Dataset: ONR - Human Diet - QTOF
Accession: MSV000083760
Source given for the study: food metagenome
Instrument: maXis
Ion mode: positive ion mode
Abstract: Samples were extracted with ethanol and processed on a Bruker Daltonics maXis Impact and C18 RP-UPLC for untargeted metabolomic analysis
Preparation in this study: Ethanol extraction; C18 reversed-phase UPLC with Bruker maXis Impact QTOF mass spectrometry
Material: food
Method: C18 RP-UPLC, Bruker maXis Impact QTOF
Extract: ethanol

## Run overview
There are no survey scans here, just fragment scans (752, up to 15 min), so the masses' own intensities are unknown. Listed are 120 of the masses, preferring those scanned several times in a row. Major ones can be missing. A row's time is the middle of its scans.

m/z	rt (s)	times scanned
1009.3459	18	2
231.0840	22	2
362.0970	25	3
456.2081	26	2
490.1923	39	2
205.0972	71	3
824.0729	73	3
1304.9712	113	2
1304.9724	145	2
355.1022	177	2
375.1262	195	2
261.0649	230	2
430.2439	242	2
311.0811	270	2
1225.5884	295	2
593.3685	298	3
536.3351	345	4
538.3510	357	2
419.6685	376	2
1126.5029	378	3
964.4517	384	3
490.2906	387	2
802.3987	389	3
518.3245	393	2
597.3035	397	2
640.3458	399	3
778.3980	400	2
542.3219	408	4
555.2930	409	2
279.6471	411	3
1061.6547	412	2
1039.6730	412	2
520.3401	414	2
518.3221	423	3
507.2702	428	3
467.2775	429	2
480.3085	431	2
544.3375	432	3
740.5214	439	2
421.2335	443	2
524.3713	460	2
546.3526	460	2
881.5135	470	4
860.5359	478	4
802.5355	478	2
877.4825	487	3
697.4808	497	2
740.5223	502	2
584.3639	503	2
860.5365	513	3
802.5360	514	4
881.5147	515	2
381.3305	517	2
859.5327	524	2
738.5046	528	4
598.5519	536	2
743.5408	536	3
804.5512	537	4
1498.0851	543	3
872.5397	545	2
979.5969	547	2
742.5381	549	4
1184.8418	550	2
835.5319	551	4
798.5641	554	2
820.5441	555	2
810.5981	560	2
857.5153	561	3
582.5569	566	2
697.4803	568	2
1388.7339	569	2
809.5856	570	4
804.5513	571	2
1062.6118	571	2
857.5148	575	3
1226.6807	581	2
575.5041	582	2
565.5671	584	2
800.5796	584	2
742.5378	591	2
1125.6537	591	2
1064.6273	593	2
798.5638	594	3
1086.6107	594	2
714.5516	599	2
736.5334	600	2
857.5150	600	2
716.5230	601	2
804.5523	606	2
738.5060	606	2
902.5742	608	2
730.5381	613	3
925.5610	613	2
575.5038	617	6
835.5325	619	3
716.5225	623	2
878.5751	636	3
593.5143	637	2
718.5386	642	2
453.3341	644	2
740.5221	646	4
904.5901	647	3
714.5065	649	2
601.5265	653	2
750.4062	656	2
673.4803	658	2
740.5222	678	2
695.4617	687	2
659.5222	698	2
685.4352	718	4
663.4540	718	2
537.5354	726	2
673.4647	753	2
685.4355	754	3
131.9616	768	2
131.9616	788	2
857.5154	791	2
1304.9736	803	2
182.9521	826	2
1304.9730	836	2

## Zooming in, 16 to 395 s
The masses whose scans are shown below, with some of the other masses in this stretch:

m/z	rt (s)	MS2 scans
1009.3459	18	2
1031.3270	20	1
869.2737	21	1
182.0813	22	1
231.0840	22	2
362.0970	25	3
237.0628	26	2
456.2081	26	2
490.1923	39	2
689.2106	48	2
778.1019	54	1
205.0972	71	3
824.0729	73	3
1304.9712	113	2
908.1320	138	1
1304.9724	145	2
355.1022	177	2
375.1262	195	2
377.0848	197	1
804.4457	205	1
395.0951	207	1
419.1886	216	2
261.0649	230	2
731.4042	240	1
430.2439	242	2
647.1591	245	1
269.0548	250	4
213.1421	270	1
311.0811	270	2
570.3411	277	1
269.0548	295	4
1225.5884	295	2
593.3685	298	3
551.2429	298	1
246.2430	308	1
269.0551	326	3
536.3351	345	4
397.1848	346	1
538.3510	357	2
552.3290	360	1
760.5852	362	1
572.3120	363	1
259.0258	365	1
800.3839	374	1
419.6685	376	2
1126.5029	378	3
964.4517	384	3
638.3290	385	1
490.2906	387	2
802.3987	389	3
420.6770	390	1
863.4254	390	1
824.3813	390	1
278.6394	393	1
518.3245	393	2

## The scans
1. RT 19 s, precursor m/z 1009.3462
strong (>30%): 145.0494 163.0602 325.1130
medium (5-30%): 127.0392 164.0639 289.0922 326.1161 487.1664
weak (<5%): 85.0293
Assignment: Small ions: 163.0602 C6H11O5+, 145.0494 C6H9O4+, 127.0392 C6H7O3+. Often a marker: 163.0602 (hexose oxonium); isomers are possible.

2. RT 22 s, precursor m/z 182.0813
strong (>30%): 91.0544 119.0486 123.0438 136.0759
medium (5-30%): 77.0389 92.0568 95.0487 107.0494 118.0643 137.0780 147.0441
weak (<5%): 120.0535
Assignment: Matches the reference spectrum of Tyrosine. Formula C9H11NO3, ion [M+H]+, structure NC(Cc1ccc(O)cc1)C(=O)O. (Organic acids and derivatives / Carboxylic acids and derivatives).
Assigned peaks:
77.0389 C6H5+ phenyl
91.0544 C7H7+ benzyl/tropylium
95.0487 C6H7O+ (piece *c1ccc(O)cc1)
107.0494 C7H7O+ hydroxybenzyl
118.0643 C8H8N+
119.0486 C8H7O+
123.0438 C7H7O2+
136.0759 C8H10NO+ tyrosine immonium
147.0441 C9H7O2+

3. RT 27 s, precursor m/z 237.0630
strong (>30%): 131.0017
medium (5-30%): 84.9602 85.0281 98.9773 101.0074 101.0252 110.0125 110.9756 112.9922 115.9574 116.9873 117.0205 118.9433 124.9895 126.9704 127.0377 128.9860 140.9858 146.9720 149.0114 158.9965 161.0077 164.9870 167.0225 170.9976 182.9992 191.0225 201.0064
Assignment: Small ions: 85.0281 C4H5O2+.

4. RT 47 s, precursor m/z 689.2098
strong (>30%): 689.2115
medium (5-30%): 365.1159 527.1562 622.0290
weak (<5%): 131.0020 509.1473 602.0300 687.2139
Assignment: Losses from the precursor: C6H10O5 to 527.1562, C6H12O6 to 509.1473.

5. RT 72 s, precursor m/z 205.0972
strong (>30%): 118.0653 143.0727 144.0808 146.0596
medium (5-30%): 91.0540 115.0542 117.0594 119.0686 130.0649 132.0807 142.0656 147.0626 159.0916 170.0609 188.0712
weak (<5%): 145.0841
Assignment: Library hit: Tryptophan; C11H12N2O2; [M+H]+; NC(Cc1c[nH]c2ccccc12)C(=O)O.
Assigned peaks:
91.0540 C7H7+
115.0542 C9H7+
118.0653 C8H8N+ (piece *c1c[nH]c2ccccc12)
130.0649 C9H8N+ indolylmethyl (quinolinium)
132.0807 C9H10N+ (piece *Cc1c[nH]c2ccccc12)
142.0656 C10H8N+
143.0727 C10H9N+•
144.0808 C10H10N+
146.0596 C9H8NO+
159.0916 C10H11N2+ tryptophan immonium
170.0609 C11H8NO+
188.0712 C11H10NO2+

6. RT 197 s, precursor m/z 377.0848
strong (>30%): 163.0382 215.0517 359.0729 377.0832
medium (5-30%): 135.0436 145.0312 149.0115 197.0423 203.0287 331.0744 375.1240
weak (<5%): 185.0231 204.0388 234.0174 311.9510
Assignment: [M+Na]+ of C16H18O9; probably Chlorogenic Acid, O=C(C=Cc1ccc(O)c(O)c1)OC1CC(O)(C(=O)O)CC(O)C1O or a near isomer. A better scan would help confirm this. (p = 0.86).
Candidates for C16H18O9 [M+Na]+, with the chance of each:
Chlorogenic Acid, O=C(C=Cc1ccc(O)c(O)c1)OC1CC(O)(C(=O)O)CC(O)C1O (0.25)
Cryptochlorogenic acid, O=C(C=Cc1ccc(O)c(O)c1)OC1C(O)CC(O)(C(=O)O)CC1O (0.08)
1-Caffeoylquinic acid, O=C(C=Cc1ccc(O)c(O)c1)OC1(C(=O)O)CC(O)C(O)C(O)C1 (0.06)
O=C(C=Cc1ccc(O)c(O)c1)OC1CCCC(O)(C(=O)O)C1(O)O (0.03)
O=C(C=Cc1ccc(O)c(O)c1)OC1CC(C(=O)O)C(O)C(O)C1O (0.03)
other (0.55)
Assigned peaks:
135.0436 C8H7O2+
163.0382 C9H7O3+
197.0423 C7H10NaO5+
359.0729 C16H16NaO8+
377.0832 C16H18NaO9+ precursor

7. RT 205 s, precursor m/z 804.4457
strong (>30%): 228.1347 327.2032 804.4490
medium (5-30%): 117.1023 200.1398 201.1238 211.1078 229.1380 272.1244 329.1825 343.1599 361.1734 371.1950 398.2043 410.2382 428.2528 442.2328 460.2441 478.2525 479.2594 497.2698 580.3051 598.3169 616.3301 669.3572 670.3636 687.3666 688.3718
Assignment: Ion C34H62N9O13+, likely [M+H]+ of C34H61N9O13; structure open. (p = 0.81).
Candidates for C34H61N9O13 [M+H]+, with the chance of each:
CC(NC(=O)C(NC(=O)C(CO)NC(=O)C(NC(=O)C(NC(=O)C(CCC(N)=O)NC(=O)C(N)C(C)C)C(C)C)C(C)O)C(C)O)C(=O)NC(C(=O)O)C(C)C (in silico) (0.13)
other (0.87)
Assigned peaks:
117.1023 C5H13N2O+
200.1398 C9H18N3O2+
201.1238 C9H17N2O3+
211.1078 C10H15N2O3+
228.1347 C10H18N3O3+
272.1244 C11H18N3O5+
343.1599 C13H27O10+
361.1734 C15H21N8O3+
371.1950 C17H23N8O2+
410.2382 C18H36NO9+
428.2528 C20H30N9O2+
460.2441 C24H34N3O6+
479.2594 C21H39N2O10+
497.2698 C21H41N2O11+
580.3051 C21H42N9O10+
616.3301 C26H46N7O10+
669.3572 C29H49N8O10+
670.3636 C26H52N7O13+
687.3666 C29H51N8O11+
804.4490 C34H62N9O13+ precursor

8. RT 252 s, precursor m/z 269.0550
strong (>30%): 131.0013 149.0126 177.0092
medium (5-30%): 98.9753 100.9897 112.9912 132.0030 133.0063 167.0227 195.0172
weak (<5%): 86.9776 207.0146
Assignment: Reads as metal adduct ion. (p = 0.70)

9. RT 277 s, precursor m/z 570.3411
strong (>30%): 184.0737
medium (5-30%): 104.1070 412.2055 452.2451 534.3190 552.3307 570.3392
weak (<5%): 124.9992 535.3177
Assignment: Tentatively the lipid LPC 18:1;O3 (C26H52NO10P, [M+H]+). (p = 0.93).
Assigned peaks:
104.1070 C5H14NO+
124.9992 C2H6O4P+
184.0737 C5H15NO4P+
534.3190 C26H49NO8P+
552.3307 C26H51NO9P+
570.3392 C26H53NO10P+ precursor

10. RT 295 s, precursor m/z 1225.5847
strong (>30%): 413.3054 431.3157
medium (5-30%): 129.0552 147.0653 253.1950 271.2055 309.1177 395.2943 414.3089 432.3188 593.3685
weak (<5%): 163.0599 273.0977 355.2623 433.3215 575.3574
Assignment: Level 2: C57H92O28 | [M+H]+ | C1(OC2C(CO)OC(OC3CCC4(C)C(=CCC5C4CCC4(C)C5CC5OC6(CCC(C)(COC7OC(CO)C(O)C(O)C7O)O6)C(C)C54)C3)C(OC3OC(CO)C(O)C(OC4OC(CO)C(O)C(O)C4O)C3O)C2O)OC(C)C(O)C(O)C1O Stereochemistry is not determined. Belongs to Lipids and lipid-like molecules / Steroids and steroid derivatives.
Assigned peaks:
129.0552 C6H9O3+
147.0653 C6H11O4+
163.0599 C6H11O5+
253.1950 C19H25+
271.2055 C19H27O+
273.0977 C12H17O7+
309.1177 C12H21O9+
355.2623 C24H35O2+
395.2943 C27H39O2+
413.3054 C27H41O3+
431.3157 C27H43O4+

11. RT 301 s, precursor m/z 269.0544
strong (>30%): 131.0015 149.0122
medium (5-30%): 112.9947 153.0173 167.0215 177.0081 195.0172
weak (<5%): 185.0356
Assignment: Reads as metal adduct ion. (p = 0.70)

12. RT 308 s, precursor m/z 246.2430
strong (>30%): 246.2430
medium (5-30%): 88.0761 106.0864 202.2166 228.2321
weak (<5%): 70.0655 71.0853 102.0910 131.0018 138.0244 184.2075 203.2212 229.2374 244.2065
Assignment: Composition C14H32NO2+; not identified further. (p = 1.00).
Assigned peaks:
71.0853 C5H11+
202.2166 C12H28NO+
228.2321 C14H30NO+
246.2430 C14H32NO2+ precursor

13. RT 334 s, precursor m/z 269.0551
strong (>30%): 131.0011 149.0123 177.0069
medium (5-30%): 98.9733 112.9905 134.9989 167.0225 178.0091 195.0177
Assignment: Reads as metal adduct ion. (p = 0.70)

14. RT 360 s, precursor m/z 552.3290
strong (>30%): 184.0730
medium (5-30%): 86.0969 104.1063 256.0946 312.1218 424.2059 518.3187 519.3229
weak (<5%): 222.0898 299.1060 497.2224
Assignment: Tentatively the lipid LPC 18:2;O2 (C26H50NO9P, [M+H]+). (p = 0.92).
Assigned peaks:
86.0969 C5H12N+
104.1063 C5H14NO+
184.0730 C5H15NO4P+
222.0898 C8H17NO4P+
256.0946 C8H19NO6P+
312.1218 C11H23NO7P+

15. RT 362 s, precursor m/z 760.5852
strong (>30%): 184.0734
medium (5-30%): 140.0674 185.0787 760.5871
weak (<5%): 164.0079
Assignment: Level 3: PC 34:1 | C42H82NO8P | [M+H]+. Sum composition; the individual chains are not resolved.
Assigned peaks:
184.0734 C5H15NO4P+
760.5871 C42H83NO8P+ precursor

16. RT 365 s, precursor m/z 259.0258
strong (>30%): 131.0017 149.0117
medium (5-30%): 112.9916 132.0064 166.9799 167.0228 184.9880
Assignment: Reads as metal adduct ion. (p = 0.82)

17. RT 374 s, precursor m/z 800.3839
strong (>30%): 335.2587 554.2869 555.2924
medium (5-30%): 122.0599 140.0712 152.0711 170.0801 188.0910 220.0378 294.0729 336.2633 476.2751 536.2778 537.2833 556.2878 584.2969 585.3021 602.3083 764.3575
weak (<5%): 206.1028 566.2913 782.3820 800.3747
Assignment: Small ions: 152.0711 C8H10NO2+, 140.0712 C7H10NO2+, 122.0599 C7H8NO+.

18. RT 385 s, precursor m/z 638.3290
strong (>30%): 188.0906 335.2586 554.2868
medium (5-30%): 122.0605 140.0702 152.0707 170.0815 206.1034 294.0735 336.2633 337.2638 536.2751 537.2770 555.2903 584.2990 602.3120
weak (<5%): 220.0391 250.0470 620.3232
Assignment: [M+H]+ of C29H52NO12P; a weak lead is Hexosyl LPE 18:3, CCC=CCC=CCC=CCCCCCCCC(=O)OC(CO)COP(=O)(O)OCCNC1OC(CO)C(O)C(O)C1O or something close to it. (p = 0.57). Likely class: Glycerophospholipids.
Candidates for C29H52NO12P [M+H]+, with the chance of each:
Hexosyl LPE 18:3, CCC=CCC=CCC=CCCCCCCCC(=O)OC(CO)COP(=O)(O)OCCNC1OC(CO)C(O)C(O)C1O (0.19)
CCC=CCC=CCC=CCCCCCCCC(=O)OCC(O)COP(=O)(O)OCCNCC1(O)OCC(O)C(O)C1O (in silico) (0.07)
CCC=CCC=CCC=CCCCCCCCC(=O)OC(CO)COP(=O)(O)OCCNCC1(O)OCC(O)C(O)C1O (in silico) (0.04)
other (0.70)
Assigned peaks:
122.0605 C7H8NO+
140.0702 C7H10NO2+
152.0707 C8H10NO2+
170.0815 C8H12NO3+
206.1034 C8H16NO5+
250.0470 C8H13NO6P+
294.0735 C10H17NO7P+
335.2586 C21H35O3+
536.2751 C25H45O10P+•
554.2868 C28H45NO8P+
584.2990 C29H47NO9P+

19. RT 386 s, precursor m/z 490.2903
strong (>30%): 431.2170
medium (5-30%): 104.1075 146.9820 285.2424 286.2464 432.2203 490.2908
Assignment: Level 3: C22H46NO7P | [M+Na]+ | LPC 14:0 or isomer. Belongs to lysophosphatidylcholine.
Assigned peaks:
104.1075 C5H14NO+
146.9820 C2H5NaO4P+
285.2424 C17H33O3+
431.2170 C19H37NaO7P+
490.2908 C22H46NNaO7P+ precursor

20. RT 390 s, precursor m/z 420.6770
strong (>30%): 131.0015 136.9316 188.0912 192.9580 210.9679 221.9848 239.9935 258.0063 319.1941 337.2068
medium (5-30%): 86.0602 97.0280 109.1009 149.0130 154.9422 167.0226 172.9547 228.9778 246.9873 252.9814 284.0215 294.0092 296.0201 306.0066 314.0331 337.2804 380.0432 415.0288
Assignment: Small ions: 109.1009 C8H13+, 97.0280 C5H5O2+, 86.0602 C4H8NO+.

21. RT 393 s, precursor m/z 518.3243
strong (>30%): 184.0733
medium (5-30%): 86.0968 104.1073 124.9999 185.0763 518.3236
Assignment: Level 3: LPC 18:3 | C26H48NO7P | [M+H]+.
Assigned peaks:
86.0968 C5H12N+
104.1073 C5H14NO+
124.9999 C2H6O4P+
184.0733 C5H15NO4P+
518.3236 C26H49NO7P+ precursor

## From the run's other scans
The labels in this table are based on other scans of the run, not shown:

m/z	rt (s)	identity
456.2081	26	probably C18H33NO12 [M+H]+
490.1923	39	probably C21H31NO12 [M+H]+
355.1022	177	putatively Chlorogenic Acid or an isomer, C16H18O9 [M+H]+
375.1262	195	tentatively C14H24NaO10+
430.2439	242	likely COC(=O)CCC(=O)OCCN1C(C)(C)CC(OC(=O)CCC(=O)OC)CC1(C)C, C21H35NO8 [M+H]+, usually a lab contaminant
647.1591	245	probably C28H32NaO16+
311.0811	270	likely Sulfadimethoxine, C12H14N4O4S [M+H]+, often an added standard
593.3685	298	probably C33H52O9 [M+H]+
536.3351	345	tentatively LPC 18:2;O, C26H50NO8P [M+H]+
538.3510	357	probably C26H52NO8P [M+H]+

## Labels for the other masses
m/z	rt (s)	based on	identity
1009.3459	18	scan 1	unknown
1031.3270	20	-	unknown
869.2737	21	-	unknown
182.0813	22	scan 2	putatively Tyrosine, C9H11NO3 [M+H]+
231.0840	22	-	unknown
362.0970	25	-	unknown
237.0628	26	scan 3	unknown
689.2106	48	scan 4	unknown
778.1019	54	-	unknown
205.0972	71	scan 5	putatively Tryptophan, C11H12N2O2 [M+H]+
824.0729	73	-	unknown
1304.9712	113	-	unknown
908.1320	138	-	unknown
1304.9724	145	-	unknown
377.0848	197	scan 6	likely Chlorogenic Acid or an isomer, C16H18O9 [M+Na]+
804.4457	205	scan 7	probably C34H61N9O13 [M+H]+
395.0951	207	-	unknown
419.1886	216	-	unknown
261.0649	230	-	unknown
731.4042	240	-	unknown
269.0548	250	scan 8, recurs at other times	probably a metal adduct ion (perhaps background, or a peak's tail)
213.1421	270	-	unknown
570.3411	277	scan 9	tentatively LPC 18:1;O3, C26H52NO10P [M+H]+
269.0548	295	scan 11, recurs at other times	probably a metal adduct ion (perhaps background, or a peak's tail)
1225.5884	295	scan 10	putatively CC1OC(OC2C(CO)OC(OC3CCC4(C)C(=CCC5C4CCC4(C)C5CC5OC6(CCC(C)(COC7OC(CO)C(O)C(O)C7O)O6)C(C)C54)C3)C(OC3OC(CO)C(O)C(OC4OC(CO)C(O)C(O)C4O)C3O)C2O)C(O)C(O)C1O or an isomer, C57H92O28 [M+H]+
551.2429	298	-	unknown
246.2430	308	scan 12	C14H32NO2+
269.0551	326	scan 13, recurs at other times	probably a metal adduct ion (perhaps background, or a peak's tail)
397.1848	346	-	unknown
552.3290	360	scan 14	tentatively LPC 18:2;O2, C26H50NO9P [M+H]+
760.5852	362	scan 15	PC 34:1, C42H82NO8P [M+H]+
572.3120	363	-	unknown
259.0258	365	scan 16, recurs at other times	probably a metal adduct ion (perhaps background, or a peak's tail)
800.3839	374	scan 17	unknown
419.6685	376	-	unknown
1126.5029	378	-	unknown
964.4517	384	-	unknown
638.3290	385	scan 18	tentatively Hexosyl LPE 18:3 or an isomer, C29H52NO12P [M+H]+
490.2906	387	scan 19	tentatively LPC 14:0 or an isomer, C22H46NO7P [M+Na]+
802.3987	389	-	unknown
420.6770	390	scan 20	unknown
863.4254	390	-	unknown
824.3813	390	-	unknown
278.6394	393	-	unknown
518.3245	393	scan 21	LPC 18:3, C26H48NO7P [M+H]+